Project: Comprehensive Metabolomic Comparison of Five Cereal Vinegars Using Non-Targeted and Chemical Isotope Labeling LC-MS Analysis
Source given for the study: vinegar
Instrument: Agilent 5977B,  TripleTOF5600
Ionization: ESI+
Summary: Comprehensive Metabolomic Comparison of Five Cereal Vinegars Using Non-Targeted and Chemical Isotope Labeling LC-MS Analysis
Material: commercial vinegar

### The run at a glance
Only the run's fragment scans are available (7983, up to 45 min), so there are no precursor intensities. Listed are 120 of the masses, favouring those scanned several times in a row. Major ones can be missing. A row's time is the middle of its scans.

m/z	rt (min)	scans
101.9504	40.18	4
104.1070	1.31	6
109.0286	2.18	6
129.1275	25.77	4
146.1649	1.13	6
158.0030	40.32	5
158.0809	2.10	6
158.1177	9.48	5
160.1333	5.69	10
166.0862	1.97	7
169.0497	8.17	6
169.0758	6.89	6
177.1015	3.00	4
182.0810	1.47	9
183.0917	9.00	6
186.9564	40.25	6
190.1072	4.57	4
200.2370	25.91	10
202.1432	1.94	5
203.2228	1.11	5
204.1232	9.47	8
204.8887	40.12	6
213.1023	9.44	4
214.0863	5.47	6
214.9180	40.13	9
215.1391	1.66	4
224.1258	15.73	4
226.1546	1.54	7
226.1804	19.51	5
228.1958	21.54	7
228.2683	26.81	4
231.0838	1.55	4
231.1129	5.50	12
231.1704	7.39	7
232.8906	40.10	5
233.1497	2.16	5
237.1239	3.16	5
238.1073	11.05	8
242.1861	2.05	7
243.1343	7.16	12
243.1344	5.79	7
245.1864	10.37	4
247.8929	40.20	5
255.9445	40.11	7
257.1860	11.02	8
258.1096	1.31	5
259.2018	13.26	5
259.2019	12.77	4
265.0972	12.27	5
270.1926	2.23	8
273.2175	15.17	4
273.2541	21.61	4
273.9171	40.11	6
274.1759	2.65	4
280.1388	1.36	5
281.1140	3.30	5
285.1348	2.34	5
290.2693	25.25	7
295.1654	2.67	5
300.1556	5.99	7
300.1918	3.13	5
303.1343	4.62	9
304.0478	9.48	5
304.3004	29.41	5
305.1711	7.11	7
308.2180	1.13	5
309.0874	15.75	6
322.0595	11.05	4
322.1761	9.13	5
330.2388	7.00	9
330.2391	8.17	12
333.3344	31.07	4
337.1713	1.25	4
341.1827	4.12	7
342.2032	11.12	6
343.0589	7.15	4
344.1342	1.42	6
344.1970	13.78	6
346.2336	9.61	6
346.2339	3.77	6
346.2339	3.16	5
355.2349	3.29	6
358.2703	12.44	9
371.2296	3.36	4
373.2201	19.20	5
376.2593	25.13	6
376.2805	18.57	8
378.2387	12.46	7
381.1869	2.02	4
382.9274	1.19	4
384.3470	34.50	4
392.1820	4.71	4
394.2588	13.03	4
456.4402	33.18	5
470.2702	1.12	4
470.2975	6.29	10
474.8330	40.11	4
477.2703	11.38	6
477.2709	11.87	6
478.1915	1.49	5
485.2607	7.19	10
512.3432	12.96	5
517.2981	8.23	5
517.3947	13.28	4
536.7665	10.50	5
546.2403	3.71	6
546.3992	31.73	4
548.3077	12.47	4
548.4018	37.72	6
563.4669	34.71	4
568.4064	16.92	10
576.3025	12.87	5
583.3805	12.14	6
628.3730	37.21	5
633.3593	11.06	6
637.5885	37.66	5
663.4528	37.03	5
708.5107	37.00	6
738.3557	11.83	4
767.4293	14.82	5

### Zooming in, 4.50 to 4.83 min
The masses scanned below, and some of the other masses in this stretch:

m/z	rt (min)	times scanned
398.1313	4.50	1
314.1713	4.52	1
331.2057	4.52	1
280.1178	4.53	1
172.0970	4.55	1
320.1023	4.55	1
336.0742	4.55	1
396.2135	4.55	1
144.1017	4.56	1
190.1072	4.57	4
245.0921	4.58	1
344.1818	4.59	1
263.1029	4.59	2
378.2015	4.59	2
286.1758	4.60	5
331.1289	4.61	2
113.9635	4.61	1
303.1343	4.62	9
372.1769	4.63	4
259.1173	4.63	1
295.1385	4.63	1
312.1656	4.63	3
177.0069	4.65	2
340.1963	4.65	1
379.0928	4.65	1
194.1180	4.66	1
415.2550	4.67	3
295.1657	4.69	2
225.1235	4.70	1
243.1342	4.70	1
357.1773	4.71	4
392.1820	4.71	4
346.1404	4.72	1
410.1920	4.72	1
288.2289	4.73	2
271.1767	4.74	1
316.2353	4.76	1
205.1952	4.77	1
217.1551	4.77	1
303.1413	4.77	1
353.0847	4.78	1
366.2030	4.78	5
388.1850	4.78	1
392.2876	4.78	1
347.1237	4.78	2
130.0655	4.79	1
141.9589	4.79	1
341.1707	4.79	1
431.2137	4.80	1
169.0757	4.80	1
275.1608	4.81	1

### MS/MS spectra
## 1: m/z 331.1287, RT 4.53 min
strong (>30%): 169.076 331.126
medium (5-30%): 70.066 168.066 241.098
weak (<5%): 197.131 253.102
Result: Mass differences fit C6H10O5 to 169.076. By mass alone: 70.066 C4H8N+. Formula candidates: C17H19N2O5+, score 0.49.

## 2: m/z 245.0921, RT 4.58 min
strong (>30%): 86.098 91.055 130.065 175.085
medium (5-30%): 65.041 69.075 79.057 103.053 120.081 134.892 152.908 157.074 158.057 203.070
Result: The ion is C13H13N2O3+. This ion alone may not settle the call.

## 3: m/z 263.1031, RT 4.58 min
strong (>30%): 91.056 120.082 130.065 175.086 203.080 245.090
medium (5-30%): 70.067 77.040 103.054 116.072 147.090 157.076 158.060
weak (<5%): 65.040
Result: [M+H]+ of C13H14N2O4; a weak lead is O=C(O)CC1NC(=O)C(Cc2ccccc2)NC1=O or something close to it. Class: Carboxylic acids and derivatives.
Assigned peaks: m/z 203.080 C11H11N2O2+ (C2H4O2 lost); m/z 175.086 C10H11N2O+ (C3H4O3 lost); m/z 158.060 C10H8NO+; m/z 157.076 C10H9N2+; m/z 130.065 C9H8N+; m/z 120.082 C8H10N+; m/z 116.072 C5H10NO2+; m/z 103.054 C8H7+; m/z 91.056 C7H7+; m/z 77.040 C6H5+

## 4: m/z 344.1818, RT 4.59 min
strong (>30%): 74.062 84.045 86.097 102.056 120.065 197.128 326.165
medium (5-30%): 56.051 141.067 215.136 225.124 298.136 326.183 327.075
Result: The ion is C15H26N3O6+.
Assigned peaks: m/z 225.124 C11H17N2O3+; m/z 197.128 C10H17N2O2+; m/z 141.067 C6H9N2O2+; m/z 120.065 C4H10NO3+; m/z 102.056 C4H8NO2+; m/z 86.097 C5H12N+; m/z 84.045 C4H6NO+

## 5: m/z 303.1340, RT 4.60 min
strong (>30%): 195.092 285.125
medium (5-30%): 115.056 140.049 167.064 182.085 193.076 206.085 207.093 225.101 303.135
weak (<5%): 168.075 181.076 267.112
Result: Tentatively Aspergillspin B, OCC(O)C(O)CC(O)c1nccc2c1[nH]c1ccccc12 (C16H18N2O4, [M+H]+). Class: Harmala alkaloids.
Assigned peaks: m/z 303.135 precursor; m/z 285.125 C16H17N2O3+ (H2O lost); m/z 225.101 C14H13N2O+ (C2H6O3 lost); m/z 207.093 C14H11N2+; m/z 206.085 C14H10N2+•; m/z 195.092 C13H11N2+; m/z 193.076 C13H9N2+; m/z 140.049 C10H6N+
Candidates for C16H18N2O4 [M+H]+, with the chance of each: Aspergillspin B, OCC(O)C(O)CC(O)c1nccc2c1[nH]c1ccccc12 (0.60); other (0.40)

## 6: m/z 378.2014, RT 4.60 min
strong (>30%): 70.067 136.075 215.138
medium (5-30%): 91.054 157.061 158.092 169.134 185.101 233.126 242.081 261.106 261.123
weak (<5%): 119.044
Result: [M+H]+ of C19H27N3O5; a weak lead is Tyr-Pro-Val, CC(C)C(NC(=O)C1CCCN1C(=O)C(N)Cc1ccc(O)cc1)C(=O)O or something close to it. Class: Carboxylic acids and derivatives.
Assigned peaks: m/z 261.123 C14H17N2O3+; m/z 215.138 C10H19N2O3+; m/z 169.134 C9H17N2O+; m/z 158.092 C6H12N3O2+; m/z 157.061 C6H9N2O3+; m/z 136.075 C8H10NO+; m/z 91.054 C7H7+

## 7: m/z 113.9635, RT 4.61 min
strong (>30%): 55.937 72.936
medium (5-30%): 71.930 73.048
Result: Likely inorganic or metal-containing ion.

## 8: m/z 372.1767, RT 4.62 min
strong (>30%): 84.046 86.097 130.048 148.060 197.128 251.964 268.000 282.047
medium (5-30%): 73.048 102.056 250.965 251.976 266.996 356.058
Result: Likely formula C16H25N3O7 ([M+H]+, ion C16H26N3O7+).

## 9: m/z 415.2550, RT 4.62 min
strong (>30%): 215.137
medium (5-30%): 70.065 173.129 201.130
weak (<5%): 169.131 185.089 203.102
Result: The ion is C19H35N4O6+. A better scan would help confirm this.

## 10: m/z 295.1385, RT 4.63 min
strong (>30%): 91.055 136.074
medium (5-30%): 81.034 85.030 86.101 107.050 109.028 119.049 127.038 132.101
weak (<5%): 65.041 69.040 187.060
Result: The ion is C12H23O8+. This ion alone may not settle the call.
Assigned peaks: m/z 127.038 C6H7O3+; m/z 119.049 C8H7O+; m/z 109.028 C6H5O2+; m/z 107.050 C7H7O+; m/z 91.055 C7H7+; m/z 85.030 C4H5O2+; m/z 81.034 C5H5O+

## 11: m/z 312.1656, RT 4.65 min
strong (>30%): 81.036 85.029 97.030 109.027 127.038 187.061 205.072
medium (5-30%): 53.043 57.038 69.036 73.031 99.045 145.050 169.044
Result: By mass alone: 85.029 C4H5O2+.

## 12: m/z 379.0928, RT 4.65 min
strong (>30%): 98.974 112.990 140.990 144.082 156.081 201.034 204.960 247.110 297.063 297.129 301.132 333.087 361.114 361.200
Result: Mass differences fit CH2O2 to 333.087. By mass alone: 156.081 C11H10N+, 144.082 C10H10N+.

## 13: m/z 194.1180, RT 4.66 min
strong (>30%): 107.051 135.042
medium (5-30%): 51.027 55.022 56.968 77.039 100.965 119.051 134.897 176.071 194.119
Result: Tentative composition C11H16NO2+. This ion alone may not settle the call. Much of the strong signal is not assigned to this ion.

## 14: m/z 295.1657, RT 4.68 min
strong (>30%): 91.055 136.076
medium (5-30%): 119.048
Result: The ion is C15H23N2O4+. Class: Carboxylic acids and derivatives.
Assigned peaks: m/z 136.076 C8H10NO+; m/z 91.055 C7H7+

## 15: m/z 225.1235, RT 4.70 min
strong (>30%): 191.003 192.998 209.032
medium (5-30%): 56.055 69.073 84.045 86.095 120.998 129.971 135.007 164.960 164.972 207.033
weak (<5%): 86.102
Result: Tentative composition C11H17N2O3+. A better scan would help confirm this. Much of the strong signal is not assigned to this ion.

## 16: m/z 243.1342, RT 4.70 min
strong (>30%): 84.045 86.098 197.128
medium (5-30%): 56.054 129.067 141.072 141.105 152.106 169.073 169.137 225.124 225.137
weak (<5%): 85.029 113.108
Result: Likely formula C11H18N2O4 ([M+H]+, ion C11H19N2O4+). Class: Carboxylic acids and derivatives.
Assigned peaks: m/z 225.124 C11H17N2O3+ (H2O lost); m/z 197.128 C10H17N2O2+ (CH2O2 lost); m/z 169.073 C8H11NO3+•; m/z 152.106 C9H14NO+ (C2H5NO3 lost); m/z 129.067 C5H9N2O2+; m/z 86.098 C5H12N+; m/z 85.029 C4H5O2+; m/z 84.045 C4H6NO+
Candidates for C11H18N2O4 [M+H]+, with the chance of each: 3-(5-butan-2-yl-3,6-dioxopiperazin-2-yl)propanoic acid, CCC(C)C1NC(=O)C(CCC(=O)O)NC1=O (0.04); PyroglutamylIsoleucine, CCC(C)C(NC(=O)C1CCC(=O)N1)C(=O)O (0.04); Pyroglutamylleucine, CC(C)CC(NC(=O)C1CCC(=O)N1)C(=O)O (0.04); other (0.88)

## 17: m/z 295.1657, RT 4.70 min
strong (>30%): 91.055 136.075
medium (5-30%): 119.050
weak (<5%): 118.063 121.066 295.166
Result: The ion is C15H23N2O4+. Class: Carboxylic acids and derivatives.
Assigned peaks: m/z 295.166 precursor; m/z 136.075 C8H10NO+; m/z 119.050 C8H7O+; m/z 91.055 C7H7+

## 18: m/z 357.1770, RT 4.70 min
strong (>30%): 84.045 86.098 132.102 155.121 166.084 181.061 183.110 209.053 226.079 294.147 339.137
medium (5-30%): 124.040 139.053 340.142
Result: By mass alone: 84.045 C4H6NO+.

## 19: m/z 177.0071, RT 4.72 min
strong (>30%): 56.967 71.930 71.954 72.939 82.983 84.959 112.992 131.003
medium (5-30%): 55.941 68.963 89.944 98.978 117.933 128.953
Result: Likely inorganic or metal-containing ion.

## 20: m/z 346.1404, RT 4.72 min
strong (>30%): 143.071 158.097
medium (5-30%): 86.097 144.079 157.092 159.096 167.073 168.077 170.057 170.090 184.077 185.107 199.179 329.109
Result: Likely formula C17H19N3O5 ([M+H]+, ion C17H20N3O5+). Class: Carboxylic acids and derivatives.
Assigned peaks: m/z 185.107 C12H13N2+; m/z 184.077 C12H10NO+; m/z 170.057 C6H8N3O3+; m/z 168.077 C7H10N3O2+; m/z 167.073 C12H9N+•; m/z 158.097 C11H12N+; m/z 143.071 C7H11O3+; m/z 86.097 C5H12N+
Candidates for C17H19N3O5 [M+H]+, with the chance of each: CC1NC(C(=O)NC(CC(=O)O)C(=O)O)Cc2c1[nH]c1ccccc21 (in silico) (0.14); other (0.86)

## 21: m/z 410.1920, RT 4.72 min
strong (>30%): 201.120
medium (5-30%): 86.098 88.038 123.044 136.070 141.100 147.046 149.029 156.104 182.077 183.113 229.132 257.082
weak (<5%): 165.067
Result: Tentative composition C19H28N3O7+. Much of the strong signal is not assigned to this ion.

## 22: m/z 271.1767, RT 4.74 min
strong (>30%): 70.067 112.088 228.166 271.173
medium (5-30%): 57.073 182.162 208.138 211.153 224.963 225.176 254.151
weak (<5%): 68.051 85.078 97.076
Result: Mass differences fit NH3 to 254.151. By mass alone: 97.076 C5H9N2+, 68.051 C4H6N+.

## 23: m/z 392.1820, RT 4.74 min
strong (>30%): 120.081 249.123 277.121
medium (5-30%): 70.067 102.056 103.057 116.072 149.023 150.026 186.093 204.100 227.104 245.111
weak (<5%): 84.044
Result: Likely Phe-Glu-Pro, NC(Cc1ccccc1)C(=O)NC(CCC(=O)O)C(=O)N1CCCC1C(=O)O or a close isomer (C19H25N3O6, [M+H]+). Class: Carboxylic acids and derivatives.
Assigned peaks: m/z 277.121 C14H17N2O4+; m/z 249.123 C13H17N2O3+; m/z 227.104 C10H15N2O4+; m/z 186.093 C12H12NO+; m/z 149.023 C8H5O3+; m/z 120.081 C8H10N+; m/z 102.056 C4H8NO2+

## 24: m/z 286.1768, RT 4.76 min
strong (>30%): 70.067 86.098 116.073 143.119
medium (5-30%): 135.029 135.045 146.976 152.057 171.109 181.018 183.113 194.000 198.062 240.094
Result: Tentative composition C13H24N3O4+. May be an in-source fragment. Much of the strong signal is not assigned to this ion.

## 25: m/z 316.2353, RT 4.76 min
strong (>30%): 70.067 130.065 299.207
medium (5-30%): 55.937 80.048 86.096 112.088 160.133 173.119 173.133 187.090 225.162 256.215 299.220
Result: By mass alone: 86.096 C5H12N+.

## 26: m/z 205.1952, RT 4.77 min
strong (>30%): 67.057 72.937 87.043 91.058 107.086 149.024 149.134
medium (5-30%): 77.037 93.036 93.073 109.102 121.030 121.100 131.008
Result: The ion is C15H25+. Much of the strong signal is not assigned to this ion.

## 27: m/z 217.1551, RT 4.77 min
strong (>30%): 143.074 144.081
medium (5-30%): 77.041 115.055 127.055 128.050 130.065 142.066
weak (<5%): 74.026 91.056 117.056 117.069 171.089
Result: No annotation.

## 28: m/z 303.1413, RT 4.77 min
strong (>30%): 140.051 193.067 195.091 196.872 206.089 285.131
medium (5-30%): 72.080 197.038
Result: Mass differences fit H2O to 285.131. By mass alone: 72.080 C4H10N+.

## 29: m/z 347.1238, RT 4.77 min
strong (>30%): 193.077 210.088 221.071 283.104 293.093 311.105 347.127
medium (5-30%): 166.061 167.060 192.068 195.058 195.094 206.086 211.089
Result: Tentatively Nifedipine, COC(=O)C1=C(C)NC(C)=C(C(=O)OC)C1c1ccccc1[N+](=O)[O-] (C17H18N2O6, [M+H]+).
Assigned peaks: m/z 347.127 precursor; m/z 311.105 C17H15N2O4+ (2 H2O lost); m/z 293.093 C17H13N2O3+ (3 H2O lost); m/z 283.104 C13H17NO6+•; m/z 221.071 C14H9N2O+; m/z 210.088 C11H14O4+•; m/z 193.077 C13H9N2+; m/z 192.068 C13H8N2+•; m/z 167.060 C11H7N2+
Candidates for C17H18N2O6 [M+H]+, with the chance of each: Nifedipine, COC(=O)C1=C(C)NC(C)=C(C(=O)OC)C1c1ccccc1[N+](=O)[O-] (0.57); other (0.43)

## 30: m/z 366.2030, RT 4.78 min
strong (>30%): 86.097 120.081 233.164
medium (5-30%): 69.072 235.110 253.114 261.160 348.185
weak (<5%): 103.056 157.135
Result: [M+H]+ of C18H27N3O5; a weak lead is Phe-Leu-Ser, CC(C)CC(NC(=O)C(N)Cc1ccccc1)C(=O)NC(CO)C(=O)O or something close to it. Class: Polypeptides.
Assigned peaks: m/z 261.160 C15H21N2O2+; m/z 235.110 C12H15N2O3+; m/z 233.164 C14H21N2O+; m/z 120.081 C8H10N+; m/z 86.097 C5H12N+
Candidates for C18H27N3O5 [M+H]+, with the chance of each: Phe-Ile-Ser, CCC(C)C(NC(=O)C(N)Cc1ccccc1)C(=O)NC(CO)C(=O)O (0.17); Phe-Leu-Ser, CC(C)CC(NC(=O)C(N)Cc1ccccc1)C(=O)NC(CO)C(=O)O (0.17); Leu-Phe-Ser, CC(C)CC(N)C(=O)NC(Cc1ccccc1)C(=O)NC(CO)C(=O)O (0.03); other (0.63)

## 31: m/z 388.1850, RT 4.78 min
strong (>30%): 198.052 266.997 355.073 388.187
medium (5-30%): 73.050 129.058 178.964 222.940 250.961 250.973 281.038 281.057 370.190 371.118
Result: The ion is C18H27N3NaO5+. This ion alone may not settle the call. Much of the strong signal is not assigned to this ion.

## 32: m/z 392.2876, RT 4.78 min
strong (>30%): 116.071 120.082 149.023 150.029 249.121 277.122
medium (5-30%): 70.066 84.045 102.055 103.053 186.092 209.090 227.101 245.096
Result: By mass alone: 120.082 C8H10N+, 116.071 C5H10NO2+, 102.055 C4H8NO2+, 84.045 C4H6NO+, 70.066 C4H8N+.

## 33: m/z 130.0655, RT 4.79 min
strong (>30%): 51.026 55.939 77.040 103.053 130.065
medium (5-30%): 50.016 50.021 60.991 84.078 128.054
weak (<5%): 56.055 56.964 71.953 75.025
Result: The ion is C9H8N+.

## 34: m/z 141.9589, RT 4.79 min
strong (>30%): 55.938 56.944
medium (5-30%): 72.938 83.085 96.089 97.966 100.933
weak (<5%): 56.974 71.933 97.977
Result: Likely inorganic or metal-containing ion.

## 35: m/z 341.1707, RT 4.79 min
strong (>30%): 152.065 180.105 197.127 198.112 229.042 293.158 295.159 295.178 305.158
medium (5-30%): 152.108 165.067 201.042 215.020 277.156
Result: Mass differences fit CH2O2 + H2O to 277.156. By mass alone: 152.108 C9H14NO+.

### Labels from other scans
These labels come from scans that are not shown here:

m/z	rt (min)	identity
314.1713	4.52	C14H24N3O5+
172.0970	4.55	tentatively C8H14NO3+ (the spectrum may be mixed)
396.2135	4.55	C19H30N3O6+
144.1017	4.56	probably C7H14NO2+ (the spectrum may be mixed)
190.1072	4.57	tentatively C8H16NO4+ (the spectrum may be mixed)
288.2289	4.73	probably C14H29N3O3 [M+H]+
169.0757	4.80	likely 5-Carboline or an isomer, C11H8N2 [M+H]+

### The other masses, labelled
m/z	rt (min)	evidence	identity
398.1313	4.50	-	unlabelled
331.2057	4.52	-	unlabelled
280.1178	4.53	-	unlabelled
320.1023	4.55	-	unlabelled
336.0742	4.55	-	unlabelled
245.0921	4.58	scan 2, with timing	probably [M+H-H2O]+ of the molecule that gives 263.1029 (tentatively O=C(O)CC1NC(=O)C(Cc2ccccc2)NC1=O or an isomer)
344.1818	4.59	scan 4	C15H26N3O6+
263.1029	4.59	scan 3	tentatively O=C(O)CC1NC(=O)C(Cc2ccccc2)NC1=O or an isomer, C13H14N2O4 [M+H]+
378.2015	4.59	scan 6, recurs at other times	tentatively Tyr-Pro-Val or an isomer, C19H27N3O5 [M+H]+ (perhaps background, or a peak's tail)
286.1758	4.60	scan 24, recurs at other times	tentatively C13H24N3O4+ (the spectrum may be mixed) (perhaps background, or a peak's tail)
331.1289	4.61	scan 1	unlabelled
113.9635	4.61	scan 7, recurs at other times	probably an inorganic or metal-containing ion (perhaps background, or a peak's tail)
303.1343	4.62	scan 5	tentatively Aspergillspin B, C16H18N2O4 [M+H]+
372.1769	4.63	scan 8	probably C16H25N3O7 [M+H]+
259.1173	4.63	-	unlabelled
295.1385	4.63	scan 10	probably C12H23O8+
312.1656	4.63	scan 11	unlabelled
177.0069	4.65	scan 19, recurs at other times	probably an inorganic or metal-containing ion (perhaps background, or a peak's tail)
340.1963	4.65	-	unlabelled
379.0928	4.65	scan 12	unlabelled
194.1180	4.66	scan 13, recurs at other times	tentatively C11H16NO2+ (the spectrum may be mixed) (perhaps background, or a peak's tail)
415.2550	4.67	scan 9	probably C19H35N4O6+
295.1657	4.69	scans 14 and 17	C15H23N2O4+
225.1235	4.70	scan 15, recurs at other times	tentatively C11H17N2O3+ (the spectrum may be mixed) (perhaps background, or a peak's tail)
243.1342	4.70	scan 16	probably C11H18N2O4 [M+H]+
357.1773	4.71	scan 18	unlabelled
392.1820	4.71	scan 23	likely Phe-Glu-Pro or an isomer, C19H25N3O6 [M+H]+
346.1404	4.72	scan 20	probably C17H19N3O5 [M+H]+
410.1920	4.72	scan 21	tentatively C19H28N3O7+ (the spectrum may be mixed)
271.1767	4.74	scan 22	unlabelled
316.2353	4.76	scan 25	unlabelled
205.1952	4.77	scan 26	probably C15H25+ (the spectrum may be mixed)
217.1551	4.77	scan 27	unlabelled
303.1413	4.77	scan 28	unlabelled
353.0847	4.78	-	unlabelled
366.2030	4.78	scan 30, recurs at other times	tentatively Phe-Leu-Ser or an isomer, C18H27N3O5 [M+H]+ (perhaps background, or a peak's tail)
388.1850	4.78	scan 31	probably C18H27N3NaO5+ (the spectrum may be mixed)
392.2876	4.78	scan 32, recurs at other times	unlabelled (perhaps background, or a peak's tail)
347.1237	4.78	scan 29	tentatively Nifedipine, C17H18N2O6 [M+H]+
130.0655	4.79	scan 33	probably C9H8N+
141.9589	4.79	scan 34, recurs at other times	probably an inorganic or metal-containing ion (perhaps background, or a peak's tail)
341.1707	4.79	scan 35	unlabelled
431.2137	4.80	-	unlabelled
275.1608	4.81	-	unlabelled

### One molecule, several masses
- At 4.59 min, 2 masses probably come from one molecule, tentatively O=C(O)CC1NC(=O)C(Cc2ccccc2)NC1=O or an isomer (C13H14N2O4): 263.1029 [M+H]+ and 245.0921 [M+H-H2O]+.